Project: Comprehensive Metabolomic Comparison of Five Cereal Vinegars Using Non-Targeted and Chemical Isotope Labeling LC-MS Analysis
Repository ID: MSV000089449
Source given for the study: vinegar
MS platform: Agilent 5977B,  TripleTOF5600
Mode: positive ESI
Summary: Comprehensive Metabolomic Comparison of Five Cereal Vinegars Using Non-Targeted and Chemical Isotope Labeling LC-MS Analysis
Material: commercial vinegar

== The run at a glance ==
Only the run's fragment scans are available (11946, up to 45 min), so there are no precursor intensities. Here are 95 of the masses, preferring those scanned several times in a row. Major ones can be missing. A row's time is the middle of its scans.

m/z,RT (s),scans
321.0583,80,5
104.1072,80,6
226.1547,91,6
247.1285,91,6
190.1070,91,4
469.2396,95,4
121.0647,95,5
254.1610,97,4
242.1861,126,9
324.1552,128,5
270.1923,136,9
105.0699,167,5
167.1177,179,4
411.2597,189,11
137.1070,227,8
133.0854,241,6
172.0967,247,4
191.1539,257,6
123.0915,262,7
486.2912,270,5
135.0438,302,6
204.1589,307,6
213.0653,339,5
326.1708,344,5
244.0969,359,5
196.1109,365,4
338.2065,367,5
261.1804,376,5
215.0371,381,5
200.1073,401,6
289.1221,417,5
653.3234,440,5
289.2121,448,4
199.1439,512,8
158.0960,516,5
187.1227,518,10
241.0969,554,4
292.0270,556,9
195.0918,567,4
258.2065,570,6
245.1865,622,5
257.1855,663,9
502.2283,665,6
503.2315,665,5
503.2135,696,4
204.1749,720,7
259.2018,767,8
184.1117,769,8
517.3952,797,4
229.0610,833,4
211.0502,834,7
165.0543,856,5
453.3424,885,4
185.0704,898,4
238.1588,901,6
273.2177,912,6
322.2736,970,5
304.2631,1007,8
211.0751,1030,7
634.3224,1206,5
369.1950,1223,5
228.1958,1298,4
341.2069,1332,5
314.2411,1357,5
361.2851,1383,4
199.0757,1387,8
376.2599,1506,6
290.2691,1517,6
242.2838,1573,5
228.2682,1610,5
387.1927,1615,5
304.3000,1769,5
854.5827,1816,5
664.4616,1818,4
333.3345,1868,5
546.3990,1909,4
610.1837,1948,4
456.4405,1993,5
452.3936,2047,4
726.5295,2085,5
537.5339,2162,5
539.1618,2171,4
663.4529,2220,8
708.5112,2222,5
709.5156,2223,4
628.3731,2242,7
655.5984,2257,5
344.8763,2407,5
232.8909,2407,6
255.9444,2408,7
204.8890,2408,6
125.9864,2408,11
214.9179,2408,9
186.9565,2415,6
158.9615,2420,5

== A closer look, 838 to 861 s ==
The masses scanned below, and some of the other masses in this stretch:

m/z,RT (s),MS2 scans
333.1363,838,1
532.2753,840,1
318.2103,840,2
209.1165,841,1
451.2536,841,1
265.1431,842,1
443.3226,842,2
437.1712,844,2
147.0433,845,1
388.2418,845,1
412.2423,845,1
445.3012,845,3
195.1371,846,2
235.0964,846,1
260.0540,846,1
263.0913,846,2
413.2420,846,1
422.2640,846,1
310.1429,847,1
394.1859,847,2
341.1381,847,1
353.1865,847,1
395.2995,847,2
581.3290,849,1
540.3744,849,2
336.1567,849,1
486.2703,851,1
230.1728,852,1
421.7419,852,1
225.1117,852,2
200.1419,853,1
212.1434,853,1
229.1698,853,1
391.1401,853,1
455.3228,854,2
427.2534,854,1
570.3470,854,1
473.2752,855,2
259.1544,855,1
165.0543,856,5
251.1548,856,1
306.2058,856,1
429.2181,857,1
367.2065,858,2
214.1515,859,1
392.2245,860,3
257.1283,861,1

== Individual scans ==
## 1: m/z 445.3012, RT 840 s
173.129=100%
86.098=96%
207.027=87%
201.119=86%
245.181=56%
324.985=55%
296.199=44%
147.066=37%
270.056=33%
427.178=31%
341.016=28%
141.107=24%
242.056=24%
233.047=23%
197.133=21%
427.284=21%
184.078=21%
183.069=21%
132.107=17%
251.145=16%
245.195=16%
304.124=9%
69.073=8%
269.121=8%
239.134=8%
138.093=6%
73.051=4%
Ion formula probably C21H41N4O6+.

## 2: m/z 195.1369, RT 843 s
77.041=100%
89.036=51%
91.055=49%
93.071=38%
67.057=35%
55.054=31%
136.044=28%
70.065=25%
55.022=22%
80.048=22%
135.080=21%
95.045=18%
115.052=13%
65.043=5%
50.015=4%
By mass alone: 93.071 C7H9+, 55.054 C4H7+.

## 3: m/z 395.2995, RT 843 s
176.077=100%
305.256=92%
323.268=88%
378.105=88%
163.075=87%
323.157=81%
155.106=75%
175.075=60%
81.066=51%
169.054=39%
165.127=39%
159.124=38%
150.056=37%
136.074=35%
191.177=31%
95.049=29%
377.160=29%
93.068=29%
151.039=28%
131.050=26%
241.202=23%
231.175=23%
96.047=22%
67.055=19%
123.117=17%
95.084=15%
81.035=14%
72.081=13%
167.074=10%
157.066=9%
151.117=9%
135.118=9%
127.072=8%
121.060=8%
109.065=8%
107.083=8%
By mass alone: 159.124 C6H15N4O+, 135.118 C10H15+, 123.117 C9H15+, 81.035 C5H5O+, 72.081 C4H10N+, 67.055 C5H7+.

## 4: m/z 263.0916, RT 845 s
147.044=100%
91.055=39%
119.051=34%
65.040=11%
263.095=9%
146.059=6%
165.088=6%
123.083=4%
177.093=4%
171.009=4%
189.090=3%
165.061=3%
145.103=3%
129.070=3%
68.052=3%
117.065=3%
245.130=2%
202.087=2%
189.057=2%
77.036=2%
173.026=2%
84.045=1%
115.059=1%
By mass alone: 91.055 C7H7+, 65.040 C5H5+. Commonly read as 91.055 (benzyl or tropylium), though other structures fit.

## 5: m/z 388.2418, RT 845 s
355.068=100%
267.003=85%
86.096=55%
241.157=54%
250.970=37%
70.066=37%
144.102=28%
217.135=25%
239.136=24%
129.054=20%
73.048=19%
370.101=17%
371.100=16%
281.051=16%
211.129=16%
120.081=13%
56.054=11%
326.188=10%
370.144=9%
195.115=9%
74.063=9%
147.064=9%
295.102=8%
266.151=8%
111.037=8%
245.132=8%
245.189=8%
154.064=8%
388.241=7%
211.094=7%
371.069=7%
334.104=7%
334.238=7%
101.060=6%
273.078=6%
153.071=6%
By mass alone: 120.081 C8H10N+, 86.096 C5H12N+, 70.066 C4H8N+. Commonly read as 86.096 (leucine or isoleucine immonium), 70.066 (proline immonium), though other structures fit.

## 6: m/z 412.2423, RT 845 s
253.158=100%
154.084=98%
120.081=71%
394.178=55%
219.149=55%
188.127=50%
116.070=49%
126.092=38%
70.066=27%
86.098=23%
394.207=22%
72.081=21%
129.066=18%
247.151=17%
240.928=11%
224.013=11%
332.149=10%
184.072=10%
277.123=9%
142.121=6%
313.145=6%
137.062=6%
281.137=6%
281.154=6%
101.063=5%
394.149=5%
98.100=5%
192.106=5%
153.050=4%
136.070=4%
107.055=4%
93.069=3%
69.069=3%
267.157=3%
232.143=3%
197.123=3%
By mass alone: 129.066 C5H9N2O2+, 126.092 C7H12NO+, 120.081 C8H10N+, 72.081 C4H10N+, 70.066 C4H8N+. Commonly read as 120.081 (phenylalanine immonium), 70.066 (proline immonium), though other structures fit.

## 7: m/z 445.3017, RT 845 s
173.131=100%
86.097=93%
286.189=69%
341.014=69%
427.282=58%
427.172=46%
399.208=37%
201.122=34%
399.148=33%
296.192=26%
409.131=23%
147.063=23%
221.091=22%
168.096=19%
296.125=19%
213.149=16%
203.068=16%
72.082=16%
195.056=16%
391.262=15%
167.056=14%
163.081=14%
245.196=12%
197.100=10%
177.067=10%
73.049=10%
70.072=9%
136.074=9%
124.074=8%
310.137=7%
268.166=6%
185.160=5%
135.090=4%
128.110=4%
Ion formula probably C21H41N4O6+. This scan alone may not settle the call.

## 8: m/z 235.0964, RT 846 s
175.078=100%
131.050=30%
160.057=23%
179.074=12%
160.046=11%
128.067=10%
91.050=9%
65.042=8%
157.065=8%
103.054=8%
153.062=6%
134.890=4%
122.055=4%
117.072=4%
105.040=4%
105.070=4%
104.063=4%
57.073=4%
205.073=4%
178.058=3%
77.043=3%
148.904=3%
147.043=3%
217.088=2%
Ion formula probably C13H15O4+. Much of the strong signal is not assigned to this ion.

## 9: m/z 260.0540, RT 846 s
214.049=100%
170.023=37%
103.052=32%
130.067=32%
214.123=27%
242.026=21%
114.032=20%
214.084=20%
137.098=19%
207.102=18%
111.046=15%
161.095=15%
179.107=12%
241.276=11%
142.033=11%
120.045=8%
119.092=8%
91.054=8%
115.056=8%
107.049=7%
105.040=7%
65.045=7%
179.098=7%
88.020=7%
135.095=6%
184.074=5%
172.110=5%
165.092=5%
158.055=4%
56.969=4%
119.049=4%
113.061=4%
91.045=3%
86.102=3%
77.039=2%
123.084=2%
Precursor loses CH2O2 to 214.049. By mass alone: 91.054 C7H7+.

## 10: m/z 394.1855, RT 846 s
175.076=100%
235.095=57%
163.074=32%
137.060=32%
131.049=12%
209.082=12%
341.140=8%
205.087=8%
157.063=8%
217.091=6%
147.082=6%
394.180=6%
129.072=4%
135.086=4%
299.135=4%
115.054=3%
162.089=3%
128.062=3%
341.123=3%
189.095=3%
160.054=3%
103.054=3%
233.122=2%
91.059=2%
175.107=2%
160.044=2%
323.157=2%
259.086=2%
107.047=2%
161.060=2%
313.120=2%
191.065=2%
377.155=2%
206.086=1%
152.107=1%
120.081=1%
C20H28NO7+; most likely C20H24O7 as [M+NH4]+. No structure assigned.
Annotated peaks: m/z 131.049 C9H7O+ | m/z 137.060 C8H9O2+ | m/z 147.082 C10H11O+ | m/z 175.076 C11H11O2+ | m/z 205.087 C12H13O3+ (C8H15NO4 lost) | m/z 209.082 C11H13O4+ (C9H15NO3 lost) | m/z 341.140 C20H21O5+ (2 H2O + NH3 lost)

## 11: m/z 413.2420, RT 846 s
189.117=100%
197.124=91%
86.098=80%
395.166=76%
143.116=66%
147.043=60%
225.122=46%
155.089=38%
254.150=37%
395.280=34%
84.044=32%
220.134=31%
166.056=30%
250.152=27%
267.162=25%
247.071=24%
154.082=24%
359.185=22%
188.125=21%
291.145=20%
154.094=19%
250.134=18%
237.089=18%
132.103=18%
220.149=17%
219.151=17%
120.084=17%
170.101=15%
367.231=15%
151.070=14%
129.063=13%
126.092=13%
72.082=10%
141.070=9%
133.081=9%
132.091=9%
By mass alone: 141.070 C11H9+, 126.092 C7H12NO+.

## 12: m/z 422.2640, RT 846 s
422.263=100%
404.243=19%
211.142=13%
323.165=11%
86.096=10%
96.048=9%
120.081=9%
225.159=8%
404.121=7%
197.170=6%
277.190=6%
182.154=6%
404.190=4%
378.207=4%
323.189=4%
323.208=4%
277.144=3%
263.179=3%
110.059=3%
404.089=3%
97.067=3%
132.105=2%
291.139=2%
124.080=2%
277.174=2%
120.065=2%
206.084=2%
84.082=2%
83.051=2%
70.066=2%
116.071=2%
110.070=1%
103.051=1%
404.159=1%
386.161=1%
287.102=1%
By mass alone: 120.081 C8H10N+, 120.065 C4H10NO3+, 116.071 C5H10NO2+, 86.096 C5H12N+, 84.082 C5H10N+, 70.066 C4H8N+. Commonly read as 120.081 (phenylalanine immonium), 86.096 (leucine or isoleucine immonium), though other structures fit.

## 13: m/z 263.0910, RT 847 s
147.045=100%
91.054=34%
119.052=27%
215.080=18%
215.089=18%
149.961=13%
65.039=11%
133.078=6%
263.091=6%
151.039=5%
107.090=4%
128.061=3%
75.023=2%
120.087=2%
Precursor loses CH4S to 215.089. By mass alone: 91.054 C7H7+, 65.039 C5H5+. Commonly read as 91.054 (benzyl or tropylium), though other structures fit.

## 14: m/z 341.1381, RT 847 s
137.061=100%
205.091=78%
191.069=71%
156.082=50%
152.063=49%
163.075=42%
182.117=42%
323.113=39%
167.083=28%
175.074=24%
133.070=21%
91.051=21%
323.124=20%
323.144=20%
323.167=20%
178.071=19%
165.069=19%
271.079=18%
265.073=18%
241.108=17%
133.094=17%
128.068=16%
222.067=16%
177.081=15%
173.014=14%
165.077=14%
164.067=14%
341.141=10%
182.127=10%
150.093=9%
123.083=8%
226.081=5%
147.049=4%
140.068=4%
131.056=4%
C20H21O5+; most likely C20H20O5 as [M+H]+. No structure assigned.

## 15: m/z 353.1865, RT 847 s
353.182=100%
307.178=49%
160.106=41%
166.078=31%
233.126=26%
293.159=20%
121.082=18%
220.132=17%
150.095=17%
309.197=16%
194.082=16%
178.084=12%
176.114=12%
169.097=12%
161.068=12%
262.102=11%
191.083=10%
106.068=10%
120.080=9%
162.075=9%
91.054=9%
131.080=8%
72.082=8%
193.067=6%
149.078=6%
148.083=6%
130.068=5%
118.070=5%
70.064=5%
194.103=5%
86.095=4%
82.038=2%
Precursor loses CO2 to 309.197. By mass alone: 91.054 C7H7+, 72.082 C4H10N+, 70.064 C4H8N+. Commonly read as 91.054 (benzyl or tropylium), though other structures fit.

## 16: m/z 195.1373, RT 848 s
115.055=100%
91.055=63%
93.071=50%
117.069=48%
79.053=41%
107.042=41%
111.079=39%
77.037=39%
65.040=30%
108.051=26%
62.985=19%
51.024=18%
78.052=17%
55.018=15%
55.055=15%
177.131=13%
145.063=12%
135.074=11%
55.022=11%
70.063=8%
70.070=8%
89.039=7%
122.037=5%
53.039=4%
Ion formula probably C12H19O2+. This scan alone may not settle the call.

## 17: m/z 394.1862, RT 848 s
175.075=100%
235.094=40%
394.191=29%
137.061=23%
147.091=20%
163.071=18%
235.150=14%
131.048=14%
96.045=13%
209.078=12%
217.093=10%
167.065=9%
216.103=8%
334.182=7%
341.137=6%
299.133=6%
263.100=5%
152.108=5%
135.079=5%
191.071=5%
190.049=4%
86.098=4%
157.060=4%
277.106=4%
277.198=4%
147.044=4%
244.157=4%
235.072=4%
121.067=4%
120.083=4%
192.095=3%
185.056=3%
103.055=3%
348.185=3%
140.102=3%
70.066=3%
C20H28NO7+; most likely C20H24O7 as [M+NH4]+. No structure assigned.
Annotated peaks: m/z 137.061 C8H9O2+ | m/z 152.108 C9H14NO+ | m/z 175.075 C11H11O2+ | m/z 190.049 C10H8NO3+ | m/z 191.071 C11H11O3+ | m/z 216.103 C13H14NO2+ (C7H14O5 lost) | m/z 235.150 C18H19+ | m/z 277.106 C15H17O5+ (C5H11NO2 lost) | m/z 341.137 C20H21O5+ (2 H2O + NH3 lost) | m/z 394.191 C20H28NO7+ precursor

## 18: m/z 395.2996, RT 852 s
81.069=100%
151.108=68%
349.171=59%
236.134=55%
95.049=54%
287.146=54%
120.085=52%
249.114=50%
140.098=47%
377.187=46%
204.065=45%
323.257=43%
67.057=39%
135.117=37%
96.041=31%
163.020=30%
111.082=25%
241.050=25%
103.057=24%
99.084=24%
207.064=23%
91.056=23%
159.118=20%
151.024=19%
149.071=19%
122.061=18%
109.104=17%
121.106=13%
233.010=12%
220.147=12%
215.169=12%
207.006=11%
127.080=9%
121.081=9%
By mass alone: 159.118 C12H15+, 151.108 C5H15N2O3+, 135.117 C10H15+, 122.061 C7H8NO+, 111.082 C7H11O+.

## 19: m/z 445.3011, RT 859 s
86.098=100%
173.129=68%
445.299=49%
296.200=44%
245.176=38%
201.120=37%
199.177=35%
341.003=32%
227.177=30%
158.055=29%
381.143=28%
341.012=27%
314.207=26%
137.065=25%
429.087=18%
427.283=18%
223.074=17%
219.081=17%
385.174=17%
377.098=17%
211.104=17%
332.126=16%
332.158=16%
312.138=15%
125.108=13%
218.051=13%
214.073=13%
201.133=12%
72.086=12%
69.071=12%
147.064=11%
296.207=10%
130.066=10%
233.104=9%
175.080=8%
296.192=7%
Ion formula probably C21H41N4O6+.

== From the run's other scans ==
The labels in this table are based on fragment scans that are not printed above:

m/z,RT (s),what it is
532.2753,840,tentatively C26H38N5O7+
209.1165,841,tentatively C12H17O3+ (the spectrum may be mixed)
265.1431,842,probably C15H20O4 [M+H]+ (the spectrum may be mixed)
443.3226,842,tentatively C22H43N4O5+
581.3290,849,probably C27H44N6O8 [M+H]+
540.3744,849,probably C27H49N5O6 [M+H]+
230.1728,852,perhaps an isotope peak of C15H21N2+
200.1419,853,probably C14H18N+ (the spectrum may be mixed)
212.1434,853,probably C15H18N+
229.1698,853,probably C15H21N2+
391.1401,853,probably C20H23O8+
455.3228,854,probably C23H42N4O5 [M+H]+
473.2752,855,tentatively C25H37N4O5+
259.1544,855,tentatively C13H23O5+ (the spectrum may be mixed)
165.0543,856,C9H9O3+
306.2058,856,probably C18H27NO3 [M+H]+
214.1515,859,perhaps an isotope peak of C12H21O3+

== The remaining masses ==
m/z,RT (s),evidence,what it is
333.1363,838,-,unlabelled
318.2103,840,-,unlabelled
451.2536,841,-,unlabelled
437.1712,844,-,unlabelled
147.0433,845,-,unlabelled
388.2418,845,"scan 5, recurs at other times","unlabelled (perhaps background, or a peak's tail)"
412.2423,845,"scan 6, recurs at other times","unlabelled (perhaps background, or a peak's tail)"
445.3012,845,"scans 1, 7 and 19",tentatively C21H41N4O6+
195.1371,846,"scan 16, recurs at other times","tentatively C12H19O2+ (perhaps background, or a peak's tail)"
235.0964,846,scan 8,tentatively C13H15O4+ (the spectrum may be mixed)
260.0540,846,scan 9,unlabelled
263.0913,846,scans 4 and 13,unlabelled
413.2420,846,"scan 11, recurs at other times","unlabelled (perhaps background, or a peak's tail)"
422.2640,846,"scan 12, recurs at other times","unlabelled (perhaps background, or a peak's tail)"
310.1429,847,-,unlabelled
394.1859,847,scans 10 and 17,probably C20H24O7 [M+NH4]+
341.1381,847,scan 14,probably C20H20O5 [M+H]+
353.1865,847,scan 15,unlabelled
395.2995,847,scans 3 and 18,unlabelled
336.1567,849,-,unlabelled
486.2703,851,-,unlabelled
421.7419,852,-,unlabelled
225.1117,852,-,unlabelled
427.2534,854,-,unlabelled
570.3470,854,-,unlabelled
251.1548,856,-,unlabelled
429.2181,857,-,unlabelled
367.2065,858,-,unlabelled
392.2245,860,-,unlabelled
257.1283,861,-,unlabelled